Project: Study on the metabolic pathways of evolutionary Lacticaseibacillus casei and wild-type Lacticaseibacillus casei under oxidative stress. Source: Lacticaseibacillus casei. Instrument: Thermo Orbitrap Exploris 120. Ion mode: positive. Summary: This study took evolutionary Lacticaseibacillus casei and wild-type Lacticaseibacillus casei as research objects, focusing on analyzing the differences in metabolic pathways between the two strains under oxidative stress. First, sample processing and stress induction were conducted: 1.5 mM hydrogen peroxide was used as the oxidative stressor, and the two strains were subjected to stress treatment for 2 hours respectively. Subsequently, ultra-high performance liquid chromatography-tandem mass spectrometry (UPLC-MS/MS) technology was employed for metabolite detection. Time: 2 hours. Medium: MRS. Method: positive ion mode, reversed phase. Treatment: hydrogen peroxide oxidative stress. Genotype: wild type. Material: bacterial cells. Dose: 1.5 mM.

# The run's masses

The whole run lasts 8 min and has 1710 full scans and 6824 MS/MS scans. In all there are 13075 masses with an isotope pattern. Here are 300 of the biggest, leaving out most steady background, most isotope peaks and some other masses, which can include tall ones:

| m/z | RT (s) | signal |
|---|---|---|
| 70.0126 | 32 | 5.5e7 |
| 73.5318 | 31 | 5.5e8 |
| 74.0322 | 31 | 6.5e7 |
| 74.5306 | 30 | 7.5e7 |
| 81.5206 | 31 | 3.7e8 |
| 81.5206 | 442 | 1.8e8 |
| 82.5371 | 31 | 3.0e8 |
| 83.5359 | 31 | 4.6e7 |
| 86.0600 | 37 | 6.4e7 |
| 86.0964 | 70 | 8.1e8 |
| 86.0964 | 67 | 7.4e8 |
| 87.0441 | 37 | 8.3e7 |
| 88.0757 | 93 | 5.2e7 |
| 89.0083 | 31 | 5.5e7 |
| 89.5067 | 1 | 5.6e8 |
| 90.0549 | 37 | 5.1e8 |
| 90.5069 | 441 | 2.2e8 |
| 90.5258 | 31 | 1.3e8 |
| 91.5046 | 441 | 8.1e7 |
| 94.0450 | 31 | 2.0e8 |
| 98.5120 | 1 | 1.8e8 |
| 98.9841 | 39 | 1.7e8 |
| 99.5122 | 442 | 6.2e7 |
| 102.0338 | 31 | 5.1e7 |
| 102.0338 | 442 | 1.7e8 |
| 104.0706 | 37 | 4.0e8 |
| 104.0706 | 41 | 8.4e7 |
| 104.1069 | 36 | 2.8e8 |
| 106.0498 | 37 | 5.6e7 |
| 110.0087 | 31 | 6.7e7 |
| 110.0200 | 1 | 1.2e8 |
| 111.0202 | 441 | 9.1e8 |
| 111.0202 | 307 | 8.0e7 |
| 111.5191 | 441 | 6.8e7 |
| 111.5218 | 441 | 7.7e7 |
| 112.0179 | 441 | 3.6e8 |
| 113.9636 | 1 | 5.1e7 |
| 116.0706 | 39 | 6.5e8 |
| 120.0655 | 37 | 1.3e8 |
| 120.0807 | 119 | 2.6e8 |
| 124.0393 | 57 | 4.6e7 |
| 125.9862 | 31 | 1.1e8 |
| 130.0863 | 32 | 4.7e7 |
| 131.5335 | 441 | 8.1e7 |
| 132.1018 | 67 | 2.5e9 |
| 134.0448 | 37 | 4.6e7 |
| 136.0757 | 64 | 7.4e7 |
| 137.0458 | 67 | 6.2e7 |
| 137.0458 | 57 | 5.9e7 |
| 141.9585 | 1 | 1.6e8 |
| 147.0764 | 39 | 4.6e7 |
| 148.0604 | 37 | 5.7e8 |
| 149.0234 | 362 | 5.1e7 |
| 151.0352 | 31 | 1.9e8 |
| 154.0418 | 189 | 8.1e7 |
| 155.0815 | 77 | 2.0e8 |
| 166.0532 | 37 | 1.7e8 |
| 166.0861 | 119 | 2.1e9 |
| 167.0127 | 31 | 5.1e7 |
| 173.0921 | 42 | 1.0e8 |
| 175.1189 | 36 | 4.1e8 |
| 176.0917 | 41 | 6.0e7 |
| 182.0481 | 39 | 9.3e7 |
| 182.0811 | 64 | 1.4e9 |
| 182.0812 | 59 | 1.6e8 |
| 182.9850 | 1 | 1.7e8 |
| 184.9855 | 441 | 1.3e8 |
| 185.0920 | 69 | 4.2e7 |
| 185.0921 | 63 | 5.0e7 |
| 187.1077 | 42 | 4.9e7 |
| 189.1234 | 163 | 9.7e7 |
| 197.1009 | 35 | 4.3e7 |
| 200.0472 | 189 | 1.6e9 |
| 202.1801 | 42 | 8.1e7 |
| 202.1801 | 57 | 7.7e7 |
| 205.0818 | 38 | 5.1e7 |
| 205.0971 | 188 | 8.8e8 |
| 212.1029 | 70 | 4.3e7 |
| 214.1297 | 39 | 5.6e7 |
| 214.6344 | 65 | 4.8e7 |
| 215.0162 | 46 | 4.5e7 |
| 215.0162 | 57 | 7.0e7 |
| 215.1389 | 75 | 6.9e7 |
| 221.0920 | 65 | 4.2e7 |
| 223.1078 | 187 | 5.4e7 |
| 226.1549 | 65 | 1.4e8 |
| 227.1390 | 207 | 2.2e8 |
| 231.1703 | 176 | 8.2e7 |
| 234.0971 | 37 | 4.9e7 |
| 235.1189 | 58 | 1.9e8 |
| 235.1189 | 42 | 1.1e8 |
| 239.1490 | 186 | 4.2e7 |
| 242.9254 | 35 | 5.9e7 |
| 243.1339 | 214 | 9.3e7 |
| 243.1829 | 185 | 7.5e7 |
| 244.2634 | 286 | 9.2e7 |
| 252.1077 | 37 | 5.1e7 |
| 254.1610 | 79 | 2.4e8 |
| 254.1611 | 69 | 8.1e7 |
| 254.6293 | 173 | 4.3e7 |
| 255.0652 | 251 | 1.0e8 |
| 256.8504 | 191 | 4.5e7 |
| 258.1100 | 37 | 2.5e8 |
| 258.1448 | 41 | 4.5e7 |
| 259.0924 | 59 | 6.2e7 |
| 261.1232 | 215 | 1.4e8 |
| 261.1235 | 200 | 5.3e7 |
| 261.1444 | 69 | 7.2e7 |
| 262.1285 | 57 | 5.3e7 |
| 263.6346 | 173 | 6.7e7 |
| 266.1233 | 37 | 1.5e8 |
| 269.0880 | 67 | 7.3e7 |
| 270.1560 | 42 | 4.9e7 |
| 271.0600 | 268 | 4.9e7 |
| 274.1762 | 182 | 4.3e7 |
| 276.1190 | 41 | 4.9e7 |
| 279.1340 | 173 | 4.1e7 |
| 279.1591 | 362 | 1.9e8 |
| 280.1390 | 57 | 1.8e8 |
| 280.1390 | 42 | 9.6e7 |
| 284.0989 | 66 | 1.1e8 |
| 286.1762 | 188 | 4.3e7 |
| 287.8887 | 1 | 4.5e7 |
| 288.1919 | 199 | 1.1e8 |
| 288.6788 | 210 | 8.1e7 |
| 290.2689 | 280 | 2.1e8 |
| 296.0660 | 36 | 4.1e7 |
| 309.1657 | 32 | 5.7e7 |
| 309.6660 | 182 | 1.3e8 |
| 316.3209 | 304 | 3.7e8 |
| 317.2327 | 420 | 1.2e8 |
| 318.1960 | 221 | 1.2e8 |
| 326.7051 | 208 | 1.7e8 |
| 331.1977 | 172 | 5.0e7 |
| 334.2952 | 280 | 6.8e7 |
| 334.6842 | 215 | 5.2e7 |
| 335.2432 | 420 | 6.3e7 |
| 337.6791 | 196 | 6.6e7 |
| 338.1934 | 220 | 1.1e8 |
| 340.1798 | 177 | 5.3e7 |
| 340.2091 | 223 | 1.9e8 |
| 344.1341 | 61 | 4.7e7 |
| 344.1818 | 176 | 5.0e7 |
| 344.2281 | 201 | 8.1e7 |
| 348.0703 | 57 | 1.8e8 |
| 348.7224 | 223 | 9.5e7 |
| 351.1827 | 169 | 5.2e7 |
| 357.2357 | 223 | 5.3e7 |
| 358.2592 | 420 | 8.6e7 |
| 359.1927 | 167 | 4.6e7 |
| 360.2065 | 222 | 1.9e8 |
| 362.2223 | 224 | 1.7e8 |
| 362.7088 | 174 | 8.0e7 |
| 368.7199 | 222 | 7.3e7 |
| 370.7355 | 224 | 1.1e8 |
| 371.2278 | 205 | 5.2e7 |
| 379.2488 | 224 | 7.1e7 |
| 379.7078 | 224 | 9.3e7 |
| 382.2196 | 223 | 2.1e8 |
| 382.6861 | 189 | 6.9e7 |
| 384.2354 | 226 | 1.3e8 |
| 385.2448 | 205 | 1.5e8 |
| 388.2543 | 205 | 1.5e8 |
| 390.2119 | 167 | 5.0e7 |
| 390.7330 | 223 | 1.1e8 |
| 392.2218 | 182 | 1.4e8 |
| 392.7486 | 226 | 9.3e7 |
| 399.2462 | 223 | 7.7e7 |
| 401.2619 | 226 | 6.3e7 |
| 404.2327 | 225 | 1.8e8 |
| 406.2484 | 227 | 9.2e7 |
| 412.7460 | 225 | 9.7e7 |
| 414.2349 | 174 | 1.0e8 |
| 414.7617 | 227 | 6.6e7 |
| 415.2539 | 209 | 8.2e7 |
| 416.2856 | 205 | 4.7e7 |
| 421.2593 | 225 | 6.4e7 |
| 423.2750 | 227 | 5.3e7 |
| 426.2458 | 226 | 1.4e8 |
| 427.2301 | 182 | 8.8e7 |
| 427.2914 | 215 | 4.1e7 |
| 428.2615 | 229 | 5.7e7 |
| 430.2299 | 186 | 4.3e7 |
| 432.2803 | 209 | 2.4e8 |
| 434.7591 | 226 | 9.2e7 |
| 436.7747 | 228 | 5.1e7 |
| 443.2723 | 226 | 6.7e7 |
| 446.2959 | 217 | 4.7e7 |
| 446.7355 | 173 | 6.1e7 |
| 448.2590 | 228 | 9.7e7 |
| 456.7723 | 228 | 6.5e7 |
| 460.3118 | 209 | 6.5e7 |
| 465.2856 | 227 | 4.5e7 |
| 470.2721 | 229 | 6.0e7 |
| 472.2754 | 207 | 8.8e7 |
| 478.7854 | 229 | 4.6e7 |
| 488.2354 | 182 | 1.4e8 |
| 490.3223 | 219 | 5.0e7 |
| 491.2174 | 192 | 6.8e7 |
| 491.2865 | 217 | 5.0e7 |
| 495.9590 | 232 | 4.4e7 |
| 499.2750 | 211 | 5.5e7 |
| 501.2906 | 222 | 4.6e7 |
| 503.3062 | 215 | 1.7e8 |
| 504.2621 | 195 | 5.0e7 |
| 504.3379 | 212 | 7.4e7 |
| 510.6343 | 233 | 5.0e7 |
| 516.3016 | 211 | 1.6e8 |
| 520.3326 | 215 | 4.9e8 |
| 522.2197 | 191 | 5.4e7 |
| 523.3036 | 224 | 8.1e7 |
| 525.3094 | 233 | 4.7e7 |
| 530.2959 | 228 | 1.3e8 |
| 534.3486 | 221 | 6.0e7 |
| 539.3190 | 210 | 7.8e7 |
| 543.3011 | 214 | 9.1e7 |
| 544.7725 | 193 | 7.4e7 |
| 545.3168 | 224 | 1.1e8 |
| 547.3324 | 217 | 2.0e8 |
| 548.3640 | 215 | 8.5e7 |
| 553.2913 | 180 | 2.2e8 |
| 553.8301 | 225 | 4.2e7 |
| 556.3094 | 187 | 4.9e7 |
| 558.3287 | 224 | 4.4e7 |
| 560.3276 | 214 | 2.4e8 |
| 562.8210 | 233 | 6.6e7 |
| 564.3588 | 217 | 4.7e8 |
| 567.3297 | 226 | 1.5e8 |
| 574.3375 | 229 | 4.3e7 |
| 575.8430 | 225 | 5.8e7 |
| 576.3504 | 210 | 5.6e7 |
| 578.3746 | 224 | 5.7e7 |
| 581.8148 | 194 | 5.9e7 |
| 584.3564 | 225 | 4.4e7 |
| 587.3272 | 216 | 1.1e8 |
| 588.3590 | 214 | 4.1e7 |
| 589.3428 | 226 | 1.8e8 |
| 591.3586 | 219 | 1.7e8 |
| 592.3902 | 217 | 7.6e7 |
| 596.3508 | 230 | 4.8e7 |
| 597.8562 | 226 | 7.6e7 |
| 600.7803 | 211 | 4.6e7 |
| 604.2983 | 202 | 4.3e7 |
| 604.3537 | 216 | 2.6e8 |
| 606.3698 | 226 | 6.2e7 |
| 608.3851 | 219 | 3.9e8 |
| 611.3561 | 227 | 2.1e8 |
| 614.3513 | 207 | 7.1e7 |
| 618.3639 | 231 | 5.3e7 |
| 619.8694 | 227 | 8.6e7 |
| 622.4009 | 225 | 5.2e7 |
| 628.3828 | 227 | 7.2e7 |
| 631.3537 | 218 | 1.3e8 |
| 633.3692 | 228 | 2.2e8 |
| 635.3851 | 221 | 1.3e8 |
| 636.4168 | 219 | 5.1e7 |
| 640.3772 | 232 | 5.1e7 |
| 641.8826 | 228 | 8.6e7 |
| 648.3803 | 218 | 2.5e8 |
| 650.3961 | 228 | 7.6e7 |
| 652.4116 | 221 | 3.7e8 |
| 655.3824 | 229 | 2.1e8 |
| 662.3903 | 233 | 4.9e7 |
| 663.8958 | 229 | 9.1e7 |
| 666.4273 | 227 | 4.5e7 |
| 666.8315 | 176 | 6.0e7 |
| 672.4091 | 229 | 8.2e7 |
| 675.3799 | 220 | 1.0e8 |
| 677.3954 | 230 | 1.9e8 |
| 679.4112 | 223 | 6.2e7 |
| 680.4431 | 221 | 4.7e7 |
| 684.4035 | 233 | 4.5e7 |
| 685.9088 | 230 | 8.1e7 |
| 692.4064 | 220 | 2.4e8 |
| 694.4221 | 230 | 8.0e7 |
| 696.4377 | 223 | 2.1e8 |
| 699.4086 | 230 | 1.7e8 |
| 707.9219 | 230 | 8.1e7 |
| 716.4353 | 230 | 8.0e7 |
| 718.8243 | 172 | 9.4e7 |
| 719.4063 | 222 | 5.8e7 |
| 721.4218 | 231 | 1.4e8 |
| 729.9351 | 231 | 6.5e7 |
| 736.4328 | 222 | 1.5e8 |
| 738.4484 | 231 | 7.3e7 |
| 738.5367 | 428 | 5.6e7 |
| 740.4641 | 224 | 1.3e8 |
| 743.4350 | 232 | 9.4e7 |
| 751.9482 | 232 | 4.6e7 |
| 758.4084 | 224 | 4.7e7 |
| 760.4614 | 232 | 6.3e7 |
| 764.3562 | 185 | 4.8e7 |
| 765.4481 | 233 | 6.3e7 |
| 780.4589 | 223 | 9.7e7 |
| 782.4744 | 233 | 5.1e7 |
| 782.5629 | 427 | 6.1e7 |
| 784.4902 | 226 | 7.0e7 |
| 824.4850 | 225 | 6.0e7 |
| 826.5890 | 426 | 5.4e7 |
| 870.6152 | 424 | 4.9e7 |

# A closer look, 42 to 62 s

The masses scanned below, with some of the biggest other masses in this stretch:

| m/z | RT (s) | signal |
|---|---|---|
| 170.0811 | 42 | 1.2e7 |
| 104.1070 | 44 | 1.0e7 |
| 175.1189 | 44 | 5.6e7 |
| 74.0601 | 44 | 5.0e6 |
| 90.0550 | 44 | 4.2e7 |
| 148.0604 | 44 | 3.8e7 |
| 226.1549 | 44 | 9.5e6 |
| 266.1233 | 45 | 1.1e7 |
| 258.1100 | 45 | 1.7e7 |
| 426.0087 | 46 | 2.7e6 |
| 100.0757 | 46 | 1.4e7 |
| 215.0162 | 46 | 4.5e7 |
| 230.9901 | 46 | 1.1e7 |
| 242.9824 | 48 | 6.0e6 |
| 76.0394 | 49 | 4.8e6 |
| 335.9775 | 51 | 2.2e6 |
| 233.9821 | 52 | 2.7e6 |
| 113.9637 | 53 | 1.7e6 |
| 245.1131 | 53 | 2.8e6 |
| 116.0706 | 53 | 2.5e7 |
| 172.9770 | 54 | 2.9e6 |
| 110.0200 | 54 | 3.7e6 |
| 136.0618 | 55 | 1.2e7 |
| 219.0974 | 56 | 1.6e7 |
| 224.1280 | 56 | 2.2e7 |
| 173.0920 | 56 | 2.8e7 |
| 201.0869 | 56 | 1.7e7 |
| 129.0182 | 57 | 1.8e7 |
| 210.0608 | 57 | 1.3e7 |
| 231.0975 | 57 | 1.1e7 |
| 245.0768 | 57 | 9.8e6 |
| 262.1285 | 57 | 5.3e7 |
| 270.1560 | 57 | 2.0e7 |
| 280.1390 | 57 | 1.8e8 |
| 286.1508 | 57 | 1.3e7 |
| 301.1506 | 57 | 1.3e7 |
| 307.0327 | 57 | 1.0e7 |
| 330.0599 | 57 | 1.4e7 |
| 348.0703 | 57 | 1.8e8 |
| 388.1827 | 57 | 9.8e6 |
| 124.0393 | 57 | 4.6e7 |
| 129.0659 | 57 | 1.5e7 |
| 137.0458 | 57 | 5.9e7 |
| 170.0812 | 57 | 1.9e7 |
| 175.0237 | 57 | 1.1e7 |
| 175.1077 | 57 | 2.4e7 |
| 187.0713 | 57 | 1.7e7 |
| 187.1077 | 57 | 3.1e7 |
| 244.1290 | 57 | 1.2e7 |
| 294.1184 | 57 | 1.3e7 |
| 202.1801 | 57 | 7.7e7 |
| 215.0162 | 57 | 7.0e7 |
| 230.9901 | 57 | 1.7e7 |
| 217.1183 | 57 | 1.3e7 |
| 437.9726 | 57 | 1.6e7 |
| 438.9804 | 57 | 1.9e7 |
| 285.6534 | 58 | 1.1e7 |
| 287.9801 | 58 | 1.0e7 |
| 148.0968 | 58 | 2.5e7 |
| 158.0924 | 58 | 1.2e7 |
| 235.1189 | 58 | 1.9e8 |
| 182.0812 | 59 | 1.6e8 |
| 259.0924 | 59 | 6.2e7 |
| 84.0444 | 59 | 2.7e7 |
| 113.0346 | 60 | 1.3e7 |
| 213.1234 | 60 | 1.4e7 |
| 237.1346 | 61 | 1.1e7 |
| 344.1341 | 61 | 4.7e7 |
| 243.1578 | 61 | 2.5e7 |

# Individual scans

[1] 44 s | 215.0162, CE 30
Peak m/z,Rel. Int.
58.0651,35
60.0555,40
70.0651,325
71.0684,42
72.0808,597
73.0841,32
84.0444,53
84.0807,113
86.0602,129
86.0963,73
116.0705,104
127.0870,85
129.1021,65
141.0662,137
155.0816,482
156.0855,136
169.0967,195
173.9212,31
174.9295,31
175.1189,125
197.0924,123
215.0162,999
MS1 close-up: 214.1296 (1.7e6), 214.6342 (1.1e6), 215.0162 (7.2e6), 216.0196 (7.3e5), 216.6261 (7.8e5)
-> Not annotated.

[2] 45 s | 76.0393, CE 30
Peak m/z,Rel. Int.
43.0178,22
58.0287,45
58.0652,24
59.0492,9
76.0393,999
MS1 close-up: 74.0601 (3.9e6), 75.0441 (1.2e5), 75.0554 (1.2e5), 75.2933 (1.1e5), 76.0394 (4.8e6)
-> Tentatively Acetohydroxamic acid, CC(=O)NO (C2H5NO2, [M+H]+).

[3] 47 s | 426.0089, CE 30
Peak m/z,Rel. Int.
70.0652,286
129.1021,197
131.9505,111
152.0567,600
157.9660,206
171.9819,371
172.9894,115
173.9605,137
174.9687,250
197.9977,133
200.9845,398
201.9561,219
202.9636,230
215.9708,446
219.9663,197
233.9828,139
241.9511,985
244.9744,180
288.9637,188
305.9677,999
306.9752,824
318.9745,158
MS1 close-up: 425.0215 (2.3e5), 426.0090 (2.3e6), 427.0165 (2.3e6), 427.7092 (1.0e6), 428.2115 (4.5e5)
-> Reads as inorganic or metal-containing ion. Confidence 0.80.

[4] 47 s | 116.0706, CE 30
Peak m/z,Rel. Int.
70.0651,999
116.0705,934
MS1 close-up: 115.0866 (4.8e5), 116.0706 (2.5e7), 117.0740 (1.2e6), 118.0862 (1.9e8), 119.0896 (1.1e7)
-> Ion formula C5H10NO2+; adduct and structure open. Possibly formed in the source. Confidence 1.00.
Peak assignments: m/z 70.0651 C4H8N+ loss of CH2O2 | m/z 116.0705 C5H10NO2+ precursor

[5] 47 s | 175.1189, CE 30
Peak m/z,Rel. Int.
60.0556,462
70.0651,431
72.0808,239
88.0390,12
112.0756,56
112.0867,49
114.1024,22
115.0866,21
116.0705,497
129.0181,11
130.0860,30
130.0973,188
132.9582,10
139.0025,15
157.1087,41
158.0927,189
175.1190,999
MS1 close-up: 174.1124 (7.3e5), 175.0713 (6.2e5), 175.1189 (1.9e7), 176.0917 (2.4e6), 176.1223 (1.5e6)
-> [M+H]+ of Arginine (C6H14N4O2); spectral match. N=C(N)NCCCC(N)C(=O)O.
Peak assignments: m/z 70.0651 C4H8N+ | m/z 72.0808 C4H10N+ | m/z 112.0867 C5H10N3+ loss of CH5NO2 | m/z 114.1024 C5H12N3+ loss of CH3NO2 | m/z 115.0866 C5H11N2O+ loss of CH4N2O | m/z 116.0705 C5H10NO2+ from *CCCC(N)C(=O)O | m/z 130.0973 C5H12N3O+ loss of CH3NO | m/z 157.1087 C6H13N4O+ loss of H2O | m/z 158.0927 C6H12N3O2+ loss of NH3 | m/z 175.1190 C6H15N4O2+ precursor

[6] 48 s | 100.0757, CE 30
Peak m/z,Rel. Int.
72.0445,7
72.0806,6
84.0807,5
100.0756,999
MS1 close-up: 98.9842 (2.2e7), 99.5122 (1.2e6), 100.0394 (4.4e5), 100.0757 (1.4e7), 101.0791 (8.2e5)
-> Ion formula C5H10NO+; adduct and structure open. Confidence 0.99.
Structure candidates for C5H9NO [M+H]+, most likely first: 12% 1,3,3-trimethylaziridin-2-one, CN1C(=O)C1(C)C | 6% 5-methyl-4-methylidene-1,2-oxazolidine, C=C1CNOC1C | 3% 4-ethyl-2,3-dihydro-1,3-oxazole, CCC1=COCN1 | 79% something else
Peak assignments: m/z 72.0445 C3H6NO+ loss of C2H4 | m/z 72.0806 C4H10N+ loss of CO | m/z 100.0756 C5H10NO+ precursor

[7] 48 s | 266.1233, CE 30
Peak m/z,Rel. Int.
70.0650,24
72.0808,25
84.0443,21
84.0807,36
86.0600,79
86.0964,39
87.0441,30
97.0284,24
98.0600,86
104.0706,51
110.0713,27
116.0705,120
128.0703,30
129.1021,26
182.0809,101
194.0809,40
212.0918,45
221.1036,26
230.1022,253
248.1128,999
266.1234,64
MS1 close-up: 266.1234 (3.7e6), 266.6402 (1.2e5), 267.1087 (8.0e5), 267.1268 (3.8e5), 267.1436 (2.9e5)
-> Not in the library, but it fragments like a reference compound (O=CC(NCC(O)CO)C(O)C(O)C(O)CO) offset by +12.0000 = +C. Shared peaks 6, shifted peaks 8. Likely C10H19NO7, observed as [M+H]+. The scaffold is a hypothesis.
Peak assignments: m/z 84.0443 C4H6NO+ | m/z 86.0600 C4H8NO+ | m/z 97.0284 C5H5O2+ | m/z 98.0600 C5H8NO+ | m/z 104.0706 C4H10NO2+ | m/z 116.0705 C5H10NO2+ | m/z 128.0703 C6H10NO2+ | m/z 182.0809 C9H12NO3+ | m/z 194.0809 C10H12NO3+ | m/z 212.0918 C10H14NO4+ loss of 3 H2O | m/z 230.1022 C10H16NO5+ loss of 2 H2O | m/z 248.1128 C10H18NO6+ loss of H2O | m/z 266.1234 C10H20NO7+ precursor

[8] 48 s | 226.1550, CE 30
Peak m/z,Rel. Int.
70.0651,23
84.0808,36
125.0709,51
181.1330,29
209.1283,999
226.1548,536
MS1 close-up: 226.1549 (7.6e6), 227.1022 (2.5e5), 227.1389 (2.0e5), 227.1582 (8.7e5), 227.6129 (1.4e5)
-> C11H20N3O2+; most likely C11H19N3O2 as [M+H]+. No structure assigned. Confidence 0.98. Class: Carboxylic acids and derivatives.
Structure candidates for C11H19N3O2 [M+H]+, most likely first: 40% NCCCCC1NC(=O)C2CCCN2C1=O | 60% something else
Peak assignments: m/z 125.0709 C6H9N2O+ | m/z 209.1283 C11H17N2O2+ loss of NH3 | m/z 226.1548 C11H20N3O2+ precursor

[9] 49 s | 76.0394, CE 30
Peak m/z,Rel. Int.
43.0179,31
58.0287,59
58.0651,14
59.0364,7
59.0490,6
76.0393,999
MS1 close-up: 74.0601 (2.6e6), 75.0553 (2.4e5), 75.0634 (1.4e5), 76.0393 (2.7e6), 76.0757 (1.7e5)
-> Tentatively Acetohydroxamic acid, CC(=O)NO (C2H5NO2, [M+H]+). Confidence 0.54.
Structure candidates for C2H5NO2 [M+H]+, most likely first: 54% Acetohydroxamic acid, CC(=O)NO | 6% Glycine, NCC(=O)O | 40% something else
Peak assignments: m/z 58.0287 C2H4NO+ loss of H2O | m/z 76.0393 C2H6NO2+ precursor

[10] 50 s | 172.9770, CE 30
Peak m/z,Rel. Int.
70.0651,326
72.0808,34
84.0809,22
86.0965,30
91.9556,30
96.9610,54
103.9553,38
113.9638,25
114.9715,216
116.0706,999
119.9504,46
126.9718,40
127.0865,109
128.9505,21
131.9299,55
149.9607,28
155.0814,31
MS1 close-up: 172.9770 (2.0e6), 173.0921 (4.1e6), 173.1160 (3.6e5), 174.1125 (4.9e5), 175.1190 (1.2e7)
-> Unassigned. The spectrum may be mixed.

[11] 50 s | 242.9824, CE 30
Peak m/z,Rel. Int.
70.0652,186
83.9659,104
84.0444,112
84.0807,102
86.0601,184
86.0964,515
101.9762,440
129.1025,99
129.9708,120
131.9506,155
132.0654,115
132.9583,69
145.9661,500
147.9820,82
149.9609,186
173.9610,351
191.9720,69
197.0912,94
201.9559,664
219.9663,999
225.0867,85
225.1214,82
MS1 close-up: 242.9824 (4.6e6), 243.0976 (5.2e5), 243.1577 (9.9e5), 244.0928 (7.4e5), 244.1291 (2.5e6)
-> Reads as metal adduct ion. Confidence 0.65.

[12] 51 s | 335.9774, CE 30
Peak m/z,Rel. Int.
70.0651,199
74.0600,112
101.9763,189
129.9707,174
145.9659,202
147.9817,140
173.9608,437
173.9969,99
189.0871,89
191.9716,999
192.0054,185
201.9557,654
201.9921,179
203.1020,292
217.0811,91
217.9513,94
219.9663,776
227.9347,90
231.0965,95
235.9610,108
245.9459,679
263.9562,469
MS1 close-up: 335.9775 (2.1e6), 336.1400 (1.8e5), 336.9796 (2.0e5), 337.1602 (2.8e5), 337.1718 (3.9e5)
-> Fragments with one fitting formula: 74.0600 C3H8NO+, 70.0651 C4H8N+. Possible markers: 70.0651 (proline immonium).

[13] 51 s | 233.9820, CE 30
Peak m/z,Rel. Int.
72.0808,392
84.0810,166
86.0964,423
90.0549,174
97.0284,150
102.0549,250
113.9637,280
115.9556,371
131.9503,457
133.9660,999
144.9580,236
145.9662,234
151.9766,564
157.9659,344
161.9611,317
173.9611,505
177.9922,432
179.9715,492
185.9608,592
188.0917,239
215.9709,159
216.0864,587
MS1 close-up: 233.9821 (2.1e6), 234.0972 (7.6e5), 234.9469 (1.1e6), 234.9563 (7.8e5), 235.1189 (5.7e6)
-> Reads as metal adduct ion. Confidence 0.77.

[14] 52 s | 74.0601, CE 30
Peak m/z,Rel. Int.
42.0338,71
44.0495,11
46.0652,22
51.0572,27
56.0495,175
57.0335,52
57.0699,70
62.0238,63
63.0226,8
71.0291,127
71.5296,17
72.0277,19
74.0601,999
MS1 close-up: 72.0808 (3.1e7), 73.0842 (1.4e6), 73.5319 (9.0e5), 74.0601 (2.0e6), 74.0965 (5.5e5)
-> C3H8NO+; most likely C3H7NO as [M+H]+. No structure assigned. Confidence 0.98.
Structure candidates for C3H7NO [M+H]+, most likely first: 8% 2-aminoprop-2-en-1-ol, C=C(N)CO | 5% Aminoacetone, CC(=O)CN | 4% Acetone oxime, CC(C)=NO | 83% something else
Peak assignments: m/z 42.0338 C2H4N+ loss of CH4O | m/z 44.0495 C2H6N+ loss of CH2O | m/z 46.0652 C2H8N+ loss of CO | m/z 56.0495 C3H6N+ loss of H2O | m/z 57.0335 C3H5O+ loss of NH3 | m/z 74.0601 C3H8NO+ precursor

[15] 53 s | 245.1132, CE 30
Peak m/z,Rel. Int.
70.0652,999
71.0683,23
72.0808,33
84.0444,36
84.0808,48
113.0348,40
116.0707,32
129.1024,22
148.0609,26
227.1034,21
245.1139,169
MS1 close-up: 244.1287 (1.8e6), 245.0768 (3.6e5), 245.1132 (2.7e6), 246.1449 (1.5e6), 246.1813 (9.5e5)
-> Tentatively Prolylglutamic acid, O=C(O)CCC(NC(=O)C1CCCN1)C(=O)O or a related isomer (C10H16N2O5, [M+H]+). Confidence 0.53.
Peak assignments: m/z 70.0652 C4H8N+ | m/z 84.0808 C5H10N+ | m/z 245.1139 C10H17N2O5+ precursor

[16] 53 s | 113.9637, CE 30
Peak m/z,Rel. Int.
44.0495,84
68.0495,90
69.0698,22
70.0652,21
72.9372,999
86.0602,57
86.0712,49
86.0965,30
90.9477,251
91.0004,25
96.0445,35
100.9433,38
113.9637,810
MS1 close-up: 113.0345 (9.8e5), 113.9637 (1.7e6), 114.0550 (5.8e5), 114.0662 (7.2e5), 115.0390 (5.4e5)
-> Reads as iron adduct ion (FeC2H4NO+). Confidence 0.97.

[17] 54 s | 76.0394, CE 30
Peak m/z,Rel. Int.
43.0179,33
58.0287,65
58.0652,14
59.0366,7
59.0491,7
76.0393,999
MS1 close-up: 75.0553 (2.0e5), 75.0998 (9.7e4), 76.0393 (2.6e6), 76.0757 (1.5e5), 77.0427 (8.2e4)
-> Tentatively Acetohydroxamic acid, CC(=O)NO or a related isomer (C2H5NO2, [M+H]+). Confidence 0.51. Class: Carboxylic acids and derivatives.
Structure candidates for C2H5NO2 [M+H]+, most likely first: 33% Acetohydroxamic acid, CC(=O)NO | 6% Glycine, NCC(=O)O | 61% something else
Peak assignments: m/z 58.0287 C2H4NO+ loss of H2O | m/z 76.0393 C2H6NO2+ precursor

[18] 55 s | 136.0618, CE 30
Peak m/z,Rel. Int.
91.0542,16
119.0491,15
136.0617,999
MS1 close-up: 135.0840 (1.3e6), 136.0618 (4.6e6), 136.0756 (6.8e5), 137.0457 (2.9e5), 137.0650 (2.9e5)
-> Ion formula C5H6N5+; adduct and structure open. Possibly formed in the source.

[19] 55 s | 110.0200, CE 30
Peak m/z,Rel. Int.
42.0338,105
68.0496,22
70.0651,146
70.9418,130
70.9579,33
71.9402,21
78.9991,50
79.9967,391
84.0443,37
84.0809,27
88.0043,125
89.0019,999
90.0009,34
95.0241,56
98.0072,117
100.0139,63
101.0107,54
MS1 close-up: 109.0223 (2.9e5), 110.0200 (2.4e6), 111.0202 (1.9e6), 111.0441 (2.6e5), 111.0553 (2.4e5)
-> Fragments with one fitting formula: 42.0338 C2H4N+.

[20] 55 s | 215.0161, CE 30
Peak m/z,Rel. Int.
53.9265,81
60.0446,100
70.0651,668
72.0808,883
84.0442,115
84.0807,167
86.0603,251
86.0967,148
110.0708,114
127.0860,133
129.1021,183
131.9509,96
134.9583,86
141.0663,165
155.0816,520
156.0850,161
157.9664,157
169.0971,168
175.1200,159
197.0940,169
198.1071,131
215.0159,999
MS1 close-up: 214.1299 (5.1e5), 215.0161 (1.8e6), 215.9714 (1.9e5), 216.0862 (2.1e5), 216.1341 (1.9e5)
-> Unknown.

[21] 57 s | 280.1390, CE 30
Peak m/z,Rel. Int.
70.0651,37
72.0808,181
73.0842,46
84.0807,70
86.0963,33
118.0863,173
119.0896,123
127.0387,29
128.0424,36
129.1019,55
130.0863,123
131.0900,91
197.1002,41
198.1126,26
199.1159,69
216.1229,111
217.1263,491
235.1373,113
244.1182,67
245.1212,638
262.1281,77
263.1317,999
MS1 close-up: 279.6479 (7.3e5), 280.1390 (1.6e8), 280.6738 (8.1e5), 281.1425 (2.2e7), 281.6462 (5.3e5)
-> Ion formula C11H22NO7+; adduct and structure open. This ion alone may not settle the call. Much of the strong signal is not assigned to this ion.

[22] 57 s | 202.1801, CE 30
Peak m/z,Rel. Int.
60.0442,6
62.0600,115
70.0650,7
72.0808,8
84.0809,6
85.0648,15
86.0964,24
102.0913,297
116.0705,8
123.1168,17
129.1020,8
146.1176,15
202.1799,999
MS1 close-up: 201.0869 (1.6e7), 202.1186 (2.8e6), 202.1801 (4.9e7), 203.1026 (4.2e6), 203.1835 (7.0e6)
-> [M+H]+ of C11H23NO2, probably 4-Hydroxy-1-(2-hydroxyethyl)-2,2,6,6-tetramethylpiperidine, CC1(C)CC(O)CC(C)(C)N1CCO. Confidence 0.78. Class: Piperidines.
Structure candidates for C11H23NO2 [M+H]+, most likely first: 78% 4-Hydroxy-1-(2-hydroxyethyl)-2,2,6,6-tetramethylpiperidine, CC1(C)CC(O)CC(C)(C)N1CCO | 4% 1-(2-hydroxyethyl)-2,2,5,6-tetramethylpiperidin-4-ol, CC1C(O)CC(C)(C)N(CCO)C1C | 4% 1-(2-hydroxyethyl)-2,2,5,5-tetramethylpiperidin-4-ol, CC1(C)CN(CCO)C(C)(C)CC1O | 14% something else
Peak assignments: m/z 62.0600 C2H8NO+ | m/z 85.0648 C5H9O+ | m/z 86.0964 C5H12N+ | m/z 102.0913 C5H12NO+ | m/z 123.1168 C9H15+ | m/z 146.1176 C7H16NO2+ loss of C4H8 | m/z 202.1799 C11H24NO2+ precursor

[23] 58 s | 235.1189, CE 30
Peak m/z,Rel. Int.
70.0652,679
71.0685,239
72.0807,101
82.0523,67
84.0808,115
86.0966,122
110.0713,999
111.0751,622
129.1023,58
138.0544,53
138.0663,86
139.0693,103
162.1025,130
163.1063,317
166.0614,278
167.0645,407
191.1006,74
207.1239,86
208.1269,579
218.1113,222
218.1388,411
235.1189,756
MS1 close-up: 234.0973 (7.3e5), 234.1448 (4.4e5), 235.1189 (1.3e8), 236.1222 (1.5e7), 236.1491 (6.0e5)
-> Tentatively Cyclo(his-pro), O=C1C(Cc2cnc[nH]2)N=C(O)C2CCCN12 (C11H14N4O2, [M+H]+).

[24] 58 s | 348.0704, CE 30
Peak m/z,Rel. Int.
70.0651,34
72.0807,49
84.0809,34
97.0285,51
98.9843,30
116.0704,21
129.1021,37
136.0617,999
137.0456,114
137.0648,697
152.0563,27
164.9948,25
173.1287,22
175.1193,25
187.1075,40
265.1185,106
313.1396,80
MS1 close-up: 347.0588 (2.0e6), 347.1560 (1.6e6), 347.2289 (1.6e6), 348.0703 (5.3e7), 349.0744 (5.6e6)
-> Tentatively adenosine 5'-monophosphate, Nc1ncnc2c1ncn2C1OC(COP(=O)(O)O)C(O)C1O (C10H14N5O7P, [M+H]+). Confidence 0.55. Class: Purine nucleotides.
Structure candidates for C10H14N5O7P [M+H]+, most likely first: 55% adenosine 5'-monophosphate, Nc1ncnc2c1ncn2C1OC(COP(=O)(O)O)C(O)C1O | 7% 2'-Adenylic acid, Nc1ncnc2c1ncn2C1OC(CO)C(O)C1OP(=O)(O)O | 4% N=c1c2ncn(C3OC(CO)C(O)C3O)c2ncn1P(=O)(O)O | 3% 3'-AMP, Nc1ncnc2c1ncn2C1OC(CO)C(OP(=O)(O)O)C1O | 3% 7-(5-O-phosphono-ribofuranosyl)-7H-purin-2-amine, N=c1nc2ncn(C3OC(COP(=O)(O)O)C(O)C3O)c2c[nH]1 | 28% something else
Peak assignments: m/z 72.0807 C4H10N+ | m/z 97.0285 C5H5O2+ | m/z 136.0617 C5H6N5+ | m/z 137.0456 C5H5N4O+ | m/z 187.1075 C8H15N2O3+

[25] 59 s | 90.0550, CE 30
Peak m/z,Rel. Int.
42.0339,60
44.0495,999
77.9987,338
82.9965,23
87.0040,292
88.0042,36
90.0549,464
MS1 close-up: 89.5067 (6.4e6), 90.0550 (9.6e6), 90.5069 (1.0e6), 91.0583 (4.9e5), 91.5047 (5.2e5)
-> Tentatively Alanine, CC(N)C(=O)O (C3H7NO2, [M+H]+). This scan alone may not settle the call. Confidence 0.60.
Structure candidates for C3H7NO2 [M+H]+, most likely first: 60% Alanine, CC(N)C(=O)O | 3% Sarcosine, CNCC(=O)O | 37% something else
Peak assignments: m/z 42.0339 C2H4N+ loss of CH4O2 | m/z 44.0495 C2H6N+ loss of CH2O2 | m/z 90.0549 C3H8NO2+ precursor

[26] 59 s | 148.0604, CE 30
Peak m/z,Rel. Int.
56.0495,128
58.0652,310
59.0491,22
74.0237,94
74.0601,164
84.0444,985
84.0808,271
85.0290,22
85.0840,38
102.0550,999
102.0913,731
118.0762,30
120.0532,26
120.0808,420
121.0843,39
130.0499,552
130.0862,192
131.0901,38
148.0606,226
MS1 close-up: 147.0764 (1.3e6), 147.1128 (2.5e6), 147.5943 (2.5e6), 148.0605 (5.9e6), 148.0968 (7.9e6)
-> [M+H]+ of C5H9NO4, probably glutamic acid, NC(CCC(=O)O)C(=O)O. Confidence 0.82. Class: Carboxylic acids and derivatives. The spectrum may be mixed.
Structure candidates for C5H9NO4 [M+H]+, most likely first: 82% glutamic acid, NC(CCC(=O)O)C(=O)O | 18% something else
Peak assignments: m/z 56.0495 C3H6N+ loss of C2H4O4 | m/z 58.0652 C3H8N+ loss of C2H2O4 | m/z 74.0237 C2H4NO2+ loss of C3H6O2 | m/z 74.0601 C3H8NO+ loss of C2H2O3 | m/z 84.0444 C4H6NO+ loss of CH2O2 + H2O | m/z 102.0550 C4H8NO2+ loss of CH2O2 | m/z 130.0499 C5H8NO3+ loss of H2O | m/z 148.0606 C5H10NO4+ precursor

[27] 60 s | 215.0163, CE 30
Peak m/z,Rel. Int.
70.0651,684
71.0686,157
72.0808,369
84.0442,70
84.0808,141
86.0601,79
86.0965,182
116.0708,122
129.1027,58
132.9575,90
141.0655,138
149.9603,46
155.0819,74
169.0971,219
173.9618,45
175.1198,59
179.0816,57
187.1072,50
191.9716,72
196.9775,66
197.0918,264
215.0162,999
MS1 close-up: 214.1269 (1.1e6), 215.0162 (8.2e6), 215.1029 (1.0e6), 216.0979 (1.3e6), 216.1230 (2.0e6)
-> No annotation.

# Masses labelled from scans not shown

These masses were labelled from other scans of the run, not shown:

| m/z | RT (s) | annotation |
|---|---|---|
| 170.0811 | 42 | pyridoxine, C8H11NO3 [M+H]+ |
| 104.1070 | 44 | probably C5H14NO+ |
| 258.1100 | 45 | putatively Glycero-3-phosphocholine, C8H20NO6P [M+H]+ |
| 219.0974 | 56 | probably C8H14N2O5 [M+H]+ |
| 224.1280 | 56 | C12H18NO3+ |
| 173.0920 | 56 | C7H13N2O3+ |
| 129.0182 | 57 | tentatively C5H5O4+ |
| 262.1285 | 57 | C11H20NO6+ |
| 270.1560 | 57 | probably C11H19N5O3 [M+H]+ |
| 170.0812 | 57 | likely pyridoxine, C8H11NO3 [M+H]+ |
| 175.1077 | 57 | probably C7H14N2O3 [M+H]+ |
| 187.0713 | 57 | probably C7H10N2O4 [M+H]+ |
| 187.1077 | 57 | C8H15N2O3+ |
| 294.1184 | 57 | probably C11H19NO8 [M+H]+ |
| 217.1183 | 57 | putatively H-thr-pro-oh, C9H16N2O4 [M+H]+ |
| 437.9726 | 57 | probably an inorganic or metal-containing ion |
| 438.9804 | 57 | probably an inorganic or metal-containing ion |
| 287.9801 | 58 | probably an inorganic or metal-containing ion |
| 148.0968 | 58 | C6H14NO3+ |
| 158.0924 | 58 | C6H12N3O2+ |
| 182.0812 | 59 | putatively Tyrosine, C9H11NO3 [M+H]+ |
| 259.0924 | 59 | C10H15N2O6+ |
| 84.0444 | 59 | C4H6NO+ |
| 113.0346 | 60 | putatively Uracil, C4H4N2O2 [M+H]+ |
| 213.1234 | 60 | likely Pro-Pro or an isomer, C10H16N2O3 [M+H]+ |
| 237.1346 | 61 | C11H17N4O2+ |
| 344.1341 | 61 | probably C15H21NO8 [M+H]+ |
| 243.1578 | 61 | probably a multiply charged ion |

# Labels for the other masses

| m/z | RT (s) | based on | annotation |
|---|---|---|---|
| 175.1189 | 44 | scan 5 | putatively Arginine, C6H14N4O2 [M+H]+ |
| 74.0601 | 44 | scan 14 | probably C3H7NO [M+H]+ |
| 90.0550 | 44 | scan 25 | tentatively Alanine, C3H7NO2 [M+H]+ |
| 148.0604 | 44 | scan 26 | likely glutamic acid, C5H9NO4 [M+H]+ (the spectrum may be mixed) |
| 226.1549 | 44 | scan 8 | probably C11H19N3O2 [M+H]+ |
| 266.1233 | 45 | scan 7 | probably C10H19NO7 [M+H]+ |
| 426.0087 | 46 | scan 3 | probably an inorganic or metal-containing ion |
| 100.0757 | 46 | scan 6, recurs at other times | C5H10NO+ (perhaps background, or a peak's tail) |
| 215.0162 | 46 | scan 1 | not assigned |
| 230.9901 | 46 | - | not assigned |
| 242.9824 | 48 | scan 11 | probably a metal adduct ion |
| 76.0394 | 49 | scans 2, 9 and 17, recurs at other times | tentatively Acetohydroxamic acid, C2H5NO2 [M+H]+ (perhaps background, or a peak's tail) |
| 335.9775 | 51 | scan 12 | not assigned |
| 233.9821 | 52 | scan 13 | probably a metal adduct ion |
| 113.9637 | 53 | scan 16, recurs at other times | probably an iron adduct ion (perhaps background, or a peak's tail) |
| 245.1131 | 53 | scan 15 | tentatively Prolylglutamic acid or an isomer, C10H16N2O5 [M+H]+ |
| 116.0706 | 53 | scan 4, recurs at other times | C5H10NO2+ (perhaps background, or a peak's tail) |
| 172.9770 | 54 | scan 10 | not assigned |
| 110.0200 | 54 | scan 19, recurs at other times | not assigned (perhaps background, or a peak's tail) |
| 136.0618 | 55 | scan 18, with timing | C5H6N5+, probably an in-source fragment of the molecule that gives 348.0703 (tentatively adenosine 5'-monophosphate) |
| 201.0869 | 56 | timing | probably [M+H-H2O]+ of the molecule that gives 219.0974 (C8H14N2O5) |
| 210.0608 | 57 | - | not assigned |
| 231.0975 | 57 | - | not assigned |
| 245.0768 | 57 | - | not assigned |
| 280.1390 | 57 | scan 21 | probably C11H22NO7+ (the spectrum may be mixed) |
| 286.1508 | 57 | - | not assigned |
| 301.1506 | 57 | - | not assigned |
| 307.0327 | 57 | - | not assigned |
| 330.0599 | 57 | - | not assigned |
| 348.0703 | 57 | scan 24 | tentatively adenosine 5'-monophosphate, C10H14N5O7P [M+H]+ |
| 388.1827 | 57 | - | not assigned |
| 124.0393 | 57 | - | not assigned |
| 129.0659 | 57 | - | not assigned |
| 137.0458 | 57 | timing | probably an in-source fragment of the molecule that gives 348.0703 (tentatively adenosine 5'-monophosphate) |
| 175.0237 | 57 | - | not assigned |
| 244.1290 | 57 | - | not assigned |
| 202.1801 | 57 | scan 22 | likely 4-Hydroxy-1-(2-hydroxyethyl)-2,2,6,6-tetramethylpiperidine, C11H23NO2 [M+H]+, usually a lab contaminant |
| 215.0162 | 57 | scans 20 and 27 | not assigned |
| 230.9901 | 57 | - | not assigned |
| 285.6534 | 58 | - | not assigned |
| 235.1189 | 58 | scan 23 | tentatively Cyclo(his-pro), C11H14N4O2 [M+H]+ |

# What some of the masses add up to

- At 56 s, 2 masses probably come from one molecule, C8H14N2O5: 219.0974 [M+H]+ and 201.0869 [M+H-H2O]+.
- At 57 s, 3 masses probably come from one molecule, tentatively adenosine 5'-monophosphate (C10H14N5O7P): 348.0703 [M+H]+, 136.0618 fragment and 137.0458 fragment.